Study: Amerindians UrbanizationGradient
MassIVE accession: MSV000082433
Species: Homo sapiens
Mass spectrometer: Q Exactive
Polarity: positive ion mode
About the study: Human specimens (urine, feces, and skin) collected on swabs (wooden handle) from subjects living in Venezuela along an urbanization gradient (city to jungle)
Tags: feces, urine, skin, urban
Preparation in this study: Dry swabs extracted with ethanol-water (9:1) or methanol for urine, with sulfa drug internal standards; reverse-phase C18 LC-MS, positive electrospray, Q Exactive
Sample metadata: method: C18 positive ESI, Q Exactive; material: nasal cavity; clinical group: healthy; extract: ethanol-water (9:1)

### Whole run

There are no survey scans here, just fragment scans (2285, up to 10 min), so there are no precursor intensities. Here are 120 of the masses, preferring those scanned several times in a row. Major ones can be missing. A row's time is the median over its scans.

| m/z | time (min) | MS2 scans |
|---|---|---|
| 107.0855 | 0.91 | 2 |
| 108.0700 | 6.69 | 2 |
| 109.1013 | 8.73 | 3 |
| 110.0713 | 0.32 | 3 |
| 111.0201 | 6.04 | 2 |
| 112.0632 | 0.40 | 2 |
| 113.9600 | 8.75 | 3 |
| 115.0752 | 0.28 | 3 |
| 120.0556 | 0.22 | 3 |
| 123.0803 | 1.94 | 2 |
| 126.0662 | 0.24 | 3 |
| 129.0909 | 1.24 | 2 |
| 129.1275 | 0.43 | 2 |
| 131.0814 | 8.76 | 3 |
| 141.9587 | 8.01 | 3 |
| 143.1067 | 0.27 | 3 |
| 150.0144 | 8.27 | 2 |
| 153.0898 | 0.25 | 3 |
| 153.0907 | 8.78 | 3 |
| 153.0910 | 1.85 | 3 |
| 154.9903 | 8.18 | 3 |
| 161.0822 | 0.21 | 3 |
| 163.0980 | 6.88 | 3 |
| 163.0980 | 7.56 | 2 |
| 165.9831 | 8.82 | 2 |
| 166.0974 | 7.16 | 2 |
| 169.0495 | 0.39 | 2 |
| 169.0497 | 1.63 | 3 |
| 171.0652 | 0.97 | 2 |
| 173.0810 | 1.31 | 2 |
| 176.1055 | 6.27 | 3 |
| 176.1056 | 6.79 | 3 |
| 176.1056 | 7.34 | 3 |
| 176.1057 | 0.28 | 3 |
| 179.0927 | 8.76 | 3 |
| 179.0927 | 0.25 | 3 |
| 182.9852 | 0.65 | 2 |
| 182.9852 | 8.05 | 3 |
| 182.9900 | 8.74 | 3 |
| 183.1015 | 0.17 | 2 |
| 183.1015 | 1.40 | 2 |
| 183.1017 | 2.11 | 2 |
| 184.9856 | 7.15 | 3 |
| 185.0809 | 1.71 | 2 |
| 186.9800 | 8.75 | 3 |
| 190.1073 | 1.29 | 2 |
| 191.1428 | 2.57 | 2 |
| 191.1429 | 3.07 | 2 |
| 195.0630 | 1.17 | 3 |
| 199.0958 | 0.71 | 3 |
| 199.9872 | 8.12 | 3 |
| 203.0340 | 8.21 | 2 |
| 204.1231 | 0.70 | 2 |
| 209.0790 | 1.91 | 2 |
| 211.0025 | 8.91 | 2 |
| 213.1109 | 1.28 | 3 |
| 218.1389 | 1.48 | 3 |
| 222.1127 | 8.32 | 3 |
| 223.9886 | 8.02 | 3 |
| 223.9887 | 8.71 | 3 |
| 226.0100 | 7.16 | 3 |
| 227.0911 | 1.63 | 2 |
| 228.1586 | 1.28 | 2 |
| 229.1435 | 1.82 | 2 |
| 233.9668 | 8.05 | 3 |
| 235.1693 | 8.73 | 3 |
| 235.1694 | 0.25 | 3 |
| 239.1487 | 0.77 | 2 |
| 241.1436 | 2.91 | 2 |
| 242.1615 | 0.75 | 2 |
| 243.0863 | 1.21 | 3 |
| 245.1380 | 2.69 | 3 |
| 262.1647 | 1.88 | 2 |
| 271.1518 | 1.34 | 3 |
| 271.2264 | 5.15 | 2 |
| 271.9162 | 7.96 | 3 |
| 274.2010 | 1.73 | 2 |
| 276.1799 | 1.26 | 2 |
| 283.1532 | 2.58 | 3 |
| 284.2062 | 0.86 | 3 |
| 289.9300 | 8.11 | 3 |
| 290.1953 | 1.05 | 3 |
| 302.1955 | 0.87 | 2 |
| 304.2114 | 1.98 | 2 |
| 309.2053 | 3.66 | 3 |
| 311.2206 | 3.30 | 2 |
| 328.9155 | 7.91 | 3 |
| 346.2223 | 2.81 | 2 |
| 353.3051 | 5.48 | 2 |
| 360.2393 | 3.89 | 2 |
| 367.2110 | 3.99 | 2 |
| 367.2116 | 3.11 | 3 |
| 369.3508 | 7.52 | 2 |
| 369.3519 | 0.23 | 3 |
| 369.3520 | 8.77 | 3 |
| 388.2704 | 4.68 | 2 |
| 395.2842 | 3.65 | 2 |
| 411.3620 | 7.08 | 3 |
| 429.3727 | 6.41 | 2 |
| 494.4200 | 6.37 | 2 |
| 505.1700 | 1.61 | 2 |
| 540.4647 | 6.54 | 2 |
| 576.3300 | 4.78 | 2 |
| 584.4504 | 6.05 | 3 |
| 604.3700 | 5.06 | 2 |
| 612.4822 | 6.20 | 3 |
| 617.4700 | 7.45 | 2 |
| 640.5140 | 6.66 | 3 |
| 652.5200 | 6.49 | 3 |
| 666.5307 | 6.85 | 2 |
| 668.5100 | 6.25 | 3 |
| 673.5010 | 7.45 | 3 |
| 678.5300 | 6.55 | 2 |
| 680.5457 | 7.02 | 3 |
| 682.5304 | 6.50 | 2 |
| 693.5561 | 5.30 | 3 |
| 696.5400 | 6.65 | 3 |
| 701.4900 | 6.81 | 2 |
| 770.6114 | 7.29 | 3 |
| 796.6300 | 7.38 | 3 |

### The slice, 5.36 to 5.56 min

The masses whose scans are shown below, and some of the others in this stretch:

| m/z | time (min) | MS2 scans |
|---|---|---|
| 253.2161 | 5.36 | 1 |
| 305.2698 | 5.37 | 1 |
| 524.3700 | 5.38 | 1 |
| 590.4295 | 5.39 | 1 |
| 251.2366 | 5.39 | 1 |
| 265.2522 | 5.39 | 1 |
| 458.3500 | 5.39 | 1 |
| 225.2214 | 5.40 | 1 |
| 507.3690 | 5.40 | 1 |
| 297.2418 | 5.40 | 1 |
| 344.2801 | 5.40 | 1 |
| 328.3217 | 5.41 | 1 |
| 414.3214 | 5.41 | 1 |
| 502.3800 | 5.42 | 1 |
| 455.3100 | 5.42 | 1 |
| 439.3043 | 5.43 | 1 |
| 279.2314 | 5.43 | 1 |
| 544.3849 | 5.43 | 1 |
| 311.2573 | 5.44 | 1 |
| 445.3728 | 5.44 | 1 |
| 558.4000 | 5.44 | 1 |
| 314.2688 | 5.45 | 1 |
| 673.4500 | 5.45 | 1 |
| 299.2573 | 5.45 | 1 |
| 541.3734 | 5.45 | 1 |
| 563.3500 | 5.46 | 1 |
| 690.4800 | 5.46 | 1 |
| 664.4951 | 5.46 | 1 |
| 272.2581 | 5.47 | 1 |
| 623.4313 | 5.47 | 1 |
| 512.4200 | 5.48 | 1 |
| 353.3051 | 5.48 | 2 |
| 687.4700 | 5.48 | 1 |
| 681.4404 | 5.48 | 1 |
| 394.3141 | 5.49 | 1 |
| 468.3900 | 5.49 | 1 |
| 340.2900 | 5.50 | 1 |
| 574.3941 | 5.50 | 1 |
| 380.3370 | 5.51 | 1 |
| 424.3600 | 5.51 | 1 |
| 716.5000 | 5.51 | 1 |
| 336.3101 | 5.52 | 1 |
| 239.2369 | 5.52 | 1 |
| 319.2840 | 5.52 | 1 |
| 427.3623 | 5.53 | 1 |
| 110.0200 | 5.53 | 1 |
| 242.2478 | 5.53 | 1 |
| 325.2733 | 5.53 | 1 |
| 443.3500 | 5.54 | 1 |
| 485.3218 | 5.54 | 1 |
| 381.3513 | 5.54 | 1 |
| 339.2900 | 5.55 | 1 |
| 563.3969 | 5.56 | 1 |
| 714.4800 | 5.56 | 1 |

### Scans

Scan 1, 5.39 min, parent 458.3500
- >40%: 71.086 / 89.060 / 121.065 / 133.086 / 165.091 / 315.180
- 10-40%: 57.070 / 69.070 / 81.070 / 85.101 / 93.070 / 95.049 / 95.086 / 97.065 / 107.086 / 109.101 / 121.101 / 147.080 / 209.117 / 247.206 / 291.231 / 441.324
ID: Assigned product ions: 315.180 C16H27O6+, 121.065 C8H9O+. C25H48NO6+; most likely C25H44O6 as [M+NH4]+. No structure assigned.
Structure candidates for C25H44O6 [M+NH4]+, most likely first: CCCCCCC(C)(C)c1ccc(OCCOCCOCCOCCOCCO)cc1 (15%); CCCCCCCCCc1ccc(OCCOCCOCCOCCOCCO)cc1 (12%); something else (73%)

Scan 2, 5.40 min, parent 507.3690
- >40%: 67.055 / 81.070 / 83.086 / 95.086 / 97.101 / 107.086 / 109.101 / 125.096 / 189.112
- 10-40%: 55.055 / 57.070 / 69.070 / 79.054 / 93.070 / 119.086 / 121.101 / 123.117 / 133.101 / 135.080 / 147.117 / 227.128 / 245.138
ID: Tentative composition C30H51O6+.

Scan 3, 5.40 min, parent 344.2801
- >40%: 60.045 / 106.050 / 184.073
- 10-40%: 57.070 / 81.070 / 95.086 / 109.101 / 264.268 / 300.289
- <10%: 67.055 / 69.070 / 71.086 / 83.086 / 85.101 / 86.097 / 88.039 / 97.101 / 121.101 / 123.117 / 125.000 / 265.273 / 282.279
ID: Neutral losses: CO2 to 300.289. Small ions: 106.050 C3H8NO3+, 95.086 C7H11+, 81.070 C6H9+, 60.045 C2H6NO+, 57.070 C4H9+.

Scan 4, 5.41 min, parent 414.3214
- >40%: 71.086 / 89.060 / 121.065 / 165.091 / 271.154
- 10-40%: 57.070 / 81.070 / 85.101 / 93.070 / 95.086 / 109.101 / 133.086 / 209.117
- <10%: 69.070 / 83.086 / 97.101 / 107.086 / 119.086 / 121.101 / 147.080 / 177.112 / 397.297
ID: [M+NH4]+ of C23H40O5; a weak lead is nonoxynol 4, CCCCCCCCCc1ccc(OCCOCCOCCOCCO)cc1 or something close to it.

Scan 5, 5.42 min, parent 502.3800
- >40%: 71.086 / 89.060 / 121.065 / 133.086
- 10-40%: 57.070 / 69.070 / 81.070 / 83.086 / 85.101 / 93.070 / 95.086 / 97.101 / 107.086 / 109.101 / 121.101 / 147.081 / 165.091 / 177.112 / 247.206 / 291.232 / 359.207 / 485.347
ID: Small ions: 95.086 C7H11+, 89.060 C4H9O2+, 85.101 C6H13+, 71.086 C5H11+, 57.070 C4H9+. Possible markers: 89.060 (polyethylene glycol unit).

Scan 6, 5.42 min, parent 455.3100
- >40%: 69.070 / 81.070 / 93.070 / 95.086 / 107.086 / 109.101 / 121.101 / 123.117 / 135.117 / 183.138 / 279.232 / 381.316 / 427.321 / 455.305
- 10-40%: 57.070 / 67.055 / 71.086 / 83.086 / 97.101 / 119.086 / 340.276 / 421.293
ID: Small ions: 109.101 C8H13+, 107.086 C8H11+, 95.086 C7H11+, 93.070 C7H9+, 81.070 C6H9+.

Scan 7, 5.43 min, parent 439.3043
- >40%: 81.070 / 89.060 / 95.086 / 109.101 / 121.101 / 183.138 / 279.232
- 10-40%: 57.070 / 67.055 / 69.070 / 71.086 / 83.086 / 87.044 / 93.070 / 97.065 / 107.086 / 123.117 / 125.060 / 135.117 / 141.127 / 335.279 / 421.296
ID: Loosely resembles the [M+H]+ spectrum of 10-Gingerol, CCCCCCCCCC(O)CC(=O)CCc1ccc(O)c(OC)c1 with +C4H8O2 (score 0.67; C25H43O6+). Ranked ion formulas (unconfirmed): C25H43O6+, score 0.90. Neutral losses: H2O to 421.296. Small ions: 109.101 C8H13+, 95.086 C7H11+, 89.060 C4H9O2+, 81.070 C6H9+, 57.070 C4H9+. Possible markers: 89.060 (polyethylene glycol unit).

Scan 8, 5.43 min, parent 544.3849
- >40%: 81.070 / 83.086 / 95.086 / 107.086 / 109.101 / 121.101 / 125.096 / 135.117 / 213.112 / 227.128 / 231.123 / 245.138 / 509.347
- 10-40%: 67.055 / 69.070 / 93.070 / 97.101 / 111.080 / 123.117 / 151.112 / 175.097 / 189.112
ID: Ranked ion formulas (unconfirmed): C29H54NO8+, score 0.42. Neutral losses: H2O + NH3 to 509.347. Small ions: 109.101 C8H13+, 107.086 C8H11+, 95.086 C7H11+, 83.086 C6H11+, 81.070 C6H9+.

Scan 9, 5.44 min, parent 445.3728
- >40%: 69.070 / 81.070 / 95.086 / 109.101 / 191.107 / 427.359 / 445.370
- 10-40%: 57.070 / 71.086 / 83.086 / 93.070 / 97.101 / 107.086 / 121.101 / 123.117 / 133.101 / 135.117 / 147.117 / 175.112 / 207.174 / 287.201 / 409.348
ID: Ranked ion formulas (unconfirmed): C26H53O3S+, score 0.52. If right, neutral C26H52O3S, [M+H]+. Small ions: 109.101 C8H13+, 107.086 C8H11+, 95.086 C7H11+, 81.070 C6H9+, 69.070 C5H9+.

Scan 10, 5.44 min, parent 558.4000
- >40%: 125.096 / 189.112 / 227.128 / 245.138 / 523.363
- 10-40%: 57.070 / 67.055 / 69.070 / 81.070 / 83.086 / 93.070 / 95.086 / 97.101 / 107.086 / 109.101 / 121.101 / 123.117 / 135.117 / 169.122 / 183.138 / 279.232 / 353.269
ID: Fragment formulas: 245.138 C12H21O5+, 227.128 C12H19O4+. Tentative composition C30H56NO8+.

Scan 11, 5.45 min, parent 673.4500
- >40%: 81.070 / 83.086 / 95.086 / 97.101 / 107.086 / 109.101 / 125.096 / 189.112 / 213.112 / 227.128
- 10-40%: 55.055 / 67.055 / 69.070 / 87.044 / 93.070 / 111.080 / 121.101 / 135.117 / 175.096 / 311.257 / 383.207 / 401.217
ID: Ranked ion formulas (unconfirmed): C36H65O11+, score 0.20. Small ions: 107.086 C8H11+, 97.101 C7H13+, 95.086 C7H11+, 83.086 C6H11+, 81.070 C6H9+.

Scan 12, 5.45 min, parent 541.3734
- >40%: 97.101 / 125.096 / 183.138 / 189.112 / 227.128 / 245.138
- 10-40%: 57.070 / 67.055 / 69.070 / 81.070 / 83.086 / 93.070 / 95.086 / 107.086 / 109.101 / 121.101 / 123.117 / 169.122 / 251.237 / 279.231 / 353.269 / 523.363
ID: Fragments: 245.138 C12H21O5+, 227.128 C12H19O4+, 189.112 C9H17O4+, 183.138 C11H19O2+, 97.101 C7H13+, 95.086 C7H11+. Tentative composition C30H53O8+.

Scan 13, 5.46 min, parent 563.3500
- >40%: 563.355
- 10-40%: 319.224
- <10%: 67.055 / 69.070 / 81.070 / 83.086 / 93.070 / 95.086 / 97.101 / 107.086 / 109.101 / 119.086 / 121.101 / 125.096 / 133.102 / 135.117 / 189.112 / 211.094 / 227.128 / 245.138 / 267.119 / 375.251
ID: Small ions: 109.101 C8H13+, 107.086 C8H11+, 97.101 C7H13+, 95.086 C7H11+, 81.070 C6H9+.

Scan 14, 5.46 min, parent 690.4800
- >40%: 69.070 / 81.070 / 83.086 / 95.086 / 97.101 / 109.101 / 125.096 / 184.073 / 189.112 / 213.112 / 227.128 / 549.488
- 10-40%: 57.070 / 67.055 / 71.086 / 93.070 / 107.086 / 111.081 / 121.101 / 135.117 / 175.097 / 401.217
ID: Ranked ion formulas (unconfirmed): C36H68NO11+, score 0.22. Small ions: 109.101 C8H13+, 97.101 C7H13+, 95.086 C7H11+, 83.086 C6H11+, 81.070 C6H9+.

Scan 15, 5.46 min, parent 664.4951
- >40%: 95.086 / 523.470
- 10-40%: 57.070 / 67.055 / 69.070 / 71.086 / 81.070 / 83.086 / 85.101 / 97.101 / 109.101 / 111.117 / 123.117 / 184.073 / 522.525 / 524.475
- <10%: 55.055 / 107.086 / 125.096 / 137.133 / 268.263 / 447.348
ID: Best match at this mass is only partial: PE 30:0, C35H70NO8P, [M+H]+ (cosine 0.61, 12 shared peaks). Ranked ion formulas (unconfirmed): C42H66NO5+, score 0.26; C35H71NO8P+, score 0.21; C35H70NO10+, score 0.11. Small ions: 109.101 C8H13+, 95.086 C7H11+, 81.070 C6H9+, 71.086 C5H11+, 57.070 C4H9+.

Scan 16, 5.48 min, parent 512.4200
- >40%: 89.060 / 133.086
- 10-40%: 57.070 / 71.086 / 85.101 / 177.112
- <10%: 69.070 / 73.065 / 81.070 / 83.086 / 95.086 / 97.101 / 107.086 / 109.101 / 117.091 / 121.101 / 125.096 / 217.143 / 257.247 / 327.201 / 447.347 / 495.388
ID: [M+NH4]+ of C26H54O8; a weak lead is Dodecylheptaglycol, CCCCCCCCCCCCOCCOCCOCCOCCOCCOCCOCCO or something close to it. Likely class: Organooxygen compounds.

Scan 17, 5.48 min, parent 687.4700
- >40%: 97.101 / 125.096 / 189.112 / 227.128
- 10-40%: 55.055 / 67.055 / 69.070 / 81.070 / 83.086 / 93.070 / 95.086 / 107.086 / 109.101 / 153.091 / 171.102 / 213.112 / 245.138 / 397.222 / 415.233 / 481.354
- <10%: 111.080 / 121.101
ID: Tentative composition C37H67O11+.

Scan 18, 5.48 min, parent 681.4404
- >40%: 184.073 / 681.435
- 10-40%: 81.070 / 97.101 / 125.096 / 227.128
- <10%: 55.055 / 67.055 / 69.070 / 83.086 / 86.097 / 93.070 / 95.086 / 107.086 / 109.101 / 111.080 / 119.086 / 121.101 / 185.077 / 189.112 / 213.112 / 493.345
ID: Small ions: 107.086 C8H11+, 97.101 C7H13+, 95.086 C7H11+, 83.086 C6H11+, 81.070 C6H9+.

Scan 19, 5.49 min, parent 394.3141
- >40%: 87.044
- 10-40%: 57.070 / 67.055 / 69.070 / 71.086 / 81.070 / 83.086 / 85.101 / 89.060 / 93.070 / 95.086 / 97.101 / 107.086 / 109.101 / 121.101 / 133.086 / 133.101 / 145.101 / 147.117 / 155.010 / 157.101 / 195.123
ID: Tentative composition C20H44NO6+.
Structure candidates for C20H40O6 [M+NH4]+, most likely first: methyl 3-[2-[2-(2-decoxyethoxy)ethoxy]ethoxy]propanoate, CCCCCCCCCCOCCOCCOCCOCCC(=O)OC (27%); 4-[2-[2-(2-decoxyethoxy)ethoxy]ethoxy]butanoic acid, CCCCCCCCCCOCCOCCOCCOCCCC(=O)O (3%); something else (70%)

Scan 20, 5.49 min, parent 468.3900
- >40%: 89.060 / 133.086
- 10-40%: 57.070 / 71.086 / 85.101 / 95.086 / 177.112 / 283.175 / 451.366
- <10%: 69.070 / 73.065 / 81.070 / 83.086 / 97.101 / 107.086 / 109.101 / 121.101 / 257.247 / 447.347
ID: [M+NH4]+ of C24H50O7; a weak lead is Hexaethylene glycol monododecyl ether, CCCCCCCCCCCCOCCOCCOCCOCCOCCOCCO or something close to it. Likely class: Organooxygen compounds.

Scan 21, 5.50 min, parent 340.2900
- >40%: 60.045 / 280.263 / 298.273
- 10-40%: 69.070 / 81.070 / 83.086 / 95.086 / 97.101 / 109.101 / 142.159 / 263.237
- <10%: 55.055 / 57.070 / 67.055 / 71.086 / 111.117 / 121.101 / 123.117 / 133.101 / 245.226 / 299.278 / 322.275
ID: Small ions: 97.101 C7H13+, 95.086 C7H11+, 83.086 C6H11+, 69.070 C5H9+, 60.045 C2H6NO+.

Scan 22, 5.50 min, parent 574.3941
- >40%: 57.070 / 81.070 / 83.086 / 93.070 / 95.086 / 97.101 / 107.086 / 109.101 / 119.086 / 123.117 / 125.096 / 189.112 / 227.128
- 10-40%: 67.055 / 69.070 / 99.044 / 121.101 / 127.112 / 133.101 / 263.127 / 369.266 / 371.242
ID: Tentative composition C30H56NO9+.

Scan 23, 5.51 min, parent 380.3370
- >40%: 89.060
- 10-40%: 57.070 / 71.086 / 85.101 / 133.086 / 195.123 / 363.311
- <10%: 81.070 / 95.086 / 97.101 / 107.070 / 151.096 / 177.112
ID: Assigned product ions: 195.123 C8H19O5+, 57.070 C4H9+. [M+NH4]+ of C20H42O5; probably 3,6,9,12-Tetraoxatetracosan-1-ol, CCCCCCCCCCCCOCCOCCOCCOCCO or a near isomer. Likely class: Organooxygen compounds.

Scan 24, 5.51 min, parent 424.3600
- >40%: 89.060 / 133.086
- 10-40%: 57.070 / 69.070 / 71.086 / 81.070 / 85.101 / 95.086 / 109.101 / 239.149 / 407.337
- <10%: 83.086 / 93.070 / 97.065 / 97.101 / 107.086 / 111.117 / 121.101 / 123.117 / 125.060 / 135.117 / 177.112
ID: [M+NH4]+ of C22H46O6; a weak lead is Laureth-5, CCCCCCCCCCCCOCCOCCOCCOCCOCCO or something close to it.

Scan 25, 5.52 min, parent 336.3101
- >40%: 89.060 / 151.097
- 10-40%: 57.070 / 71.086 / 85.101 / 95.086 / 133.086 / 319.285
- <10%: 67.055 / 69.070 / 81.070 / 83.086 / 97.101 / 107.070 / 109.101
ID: [M+NH4]+ of C18H38O4; probably Triethylene Glycol Monododecyl Ether, CCCCCCCCCCCCOCCOCCOCCO or a near isomer.

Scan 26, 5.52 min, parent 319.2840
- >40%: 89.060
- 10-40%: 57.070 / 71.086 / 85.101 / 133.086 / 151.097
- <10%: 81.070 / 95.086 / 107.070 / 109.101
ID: Elutes with scan 25, and together they fit one molecule, C18H38O4, as [M+NH4]+ there and [M+H]+ here. Triethylene Glycol Monododecyl Ether, C18H38O4, [M+H]+, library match (level 2). SMILES CCCCCCCCCCCCOCCOCCOCCO Chain isomers are possible.

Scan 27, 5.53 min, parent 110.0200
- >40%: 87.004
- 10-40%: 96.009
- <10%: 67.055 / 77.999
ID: Likely inorganic or metal-containing ion. A better scan would help confirm this.

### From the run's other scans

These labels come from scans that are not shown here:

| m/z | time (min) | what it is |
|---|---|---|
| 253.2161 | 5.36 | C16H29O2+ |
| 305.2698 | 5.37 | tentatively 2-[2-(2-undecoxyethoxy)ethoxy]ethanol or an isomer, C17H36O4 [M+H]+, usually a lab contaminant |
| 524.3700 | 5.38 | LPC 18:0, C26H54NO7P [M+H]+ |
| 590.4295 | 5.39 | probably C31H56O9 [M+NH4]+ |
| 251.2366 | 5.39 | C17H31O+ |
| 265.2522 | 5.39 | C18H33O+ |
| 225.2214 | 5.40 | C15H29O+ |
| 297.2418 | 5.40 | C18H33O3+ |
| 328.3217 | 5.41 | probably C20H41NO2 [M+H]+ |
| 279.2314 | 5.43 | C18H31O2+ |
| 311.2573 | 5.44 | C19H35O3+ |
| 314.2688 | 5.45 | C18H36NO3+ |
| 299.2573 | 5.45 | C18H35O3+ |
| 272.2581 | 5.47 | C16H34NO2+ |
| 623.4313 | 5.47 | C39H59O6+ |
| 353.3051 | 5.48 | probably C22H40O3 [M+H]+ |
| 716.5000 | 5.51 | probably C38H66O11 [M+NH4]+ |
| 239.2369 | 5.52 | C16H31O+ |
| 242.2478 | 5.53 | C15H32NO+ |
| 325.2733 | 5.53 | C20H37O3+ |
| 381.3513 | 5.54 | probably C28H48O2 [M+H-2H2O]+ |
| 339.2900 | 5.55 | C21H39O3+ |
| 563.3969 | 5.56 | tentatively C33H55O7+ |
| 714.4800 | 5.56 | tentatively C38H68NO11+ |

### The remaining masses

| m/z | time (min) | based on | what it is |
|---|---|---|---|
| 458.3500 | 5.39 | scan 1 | probably C25H44O6 [M+NH4]+ |
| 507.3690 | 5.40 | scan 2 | tentatively C30H51O6+ |
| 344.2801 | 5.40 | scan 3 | unlabelled |
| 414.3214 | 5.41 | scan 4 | tentatively nonoxynol 4 or an isomer, C23H40O5 [M+NH4]+, usually a lab contaminant |
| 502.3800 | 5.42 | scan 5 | unlabelled |
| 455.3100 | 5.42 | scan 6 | unlabelled |
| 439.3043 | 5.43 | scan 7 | unlabelled |
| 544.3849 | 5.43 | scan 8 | unlabelled |
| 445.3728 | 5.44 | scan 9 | unlabelled |
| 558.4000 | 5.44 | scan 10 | tentatively C30H56NO8+ |
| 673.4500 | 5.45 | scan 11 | unlabelled |
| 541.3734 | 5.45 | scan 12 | tentatively C30H53O8+ |
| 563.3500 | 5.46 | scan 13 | unlabelled |
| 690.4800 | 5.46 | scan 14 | unlabelled |
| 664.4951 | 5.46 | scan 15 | unlabelled |
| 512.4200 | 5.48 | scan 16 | tentatively Dodecylheptaglycol or an isomer, C26H54O8 [M+NH4]+, usually a lab contaminant |
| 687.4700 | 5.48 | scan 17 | tentatively C37H67O11+ |
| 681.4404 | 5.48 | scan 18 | unlabelled |
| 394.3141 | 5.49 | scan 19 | tentatively C20H44NO6+ |
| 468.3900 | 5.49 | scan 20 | tentatively Hexaethylene glycol monododecyl ether or an isomer, C24H50O7 [M+NH4]+, usually a lab contaminant |
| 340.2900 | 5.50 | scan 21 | unlabelled |
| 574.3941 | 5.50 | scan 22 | tentatively C30H56NO9+ |
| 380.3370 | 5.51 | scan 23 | likely 3,6,9,12-Tetraoxatetracosan-1-ol or an isomer, C20H42O5 [M+NH4]+, usually a lab contaminant |
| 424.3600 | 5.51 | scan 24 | tentatively Laureth-5 or an isomer, C22H46O6 [M+NH4]+, usually a lab contaminant |
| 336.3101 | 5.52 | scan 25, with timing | probably [M+NH4]+ of the molecule that gives 319.2840 (putatively Triethylene Glycol Monododecyl Ether or an isomer), usually a lab contaminant |
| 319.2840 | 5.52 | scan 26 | putatively Triethylene Glycol Monododecyl Ether or an isomer, C18H38O4 [M+H]+, usually a lab contaminant |
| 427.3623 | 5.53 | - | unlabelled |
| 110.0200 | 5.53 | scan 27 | probably an inorganic or metal-containing ion |
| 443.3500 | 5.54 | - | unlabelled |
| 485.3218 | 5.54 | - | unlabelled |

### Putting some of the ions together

- At 5.52 min, 2 masses probably come from one molecule, putatively Triethylene Glycol Monododecyl Ether or an isomer (C18H38O4), usually a lab contaminant: 319.2840 [M+H]+ and 336.3101 [M+NH4]+.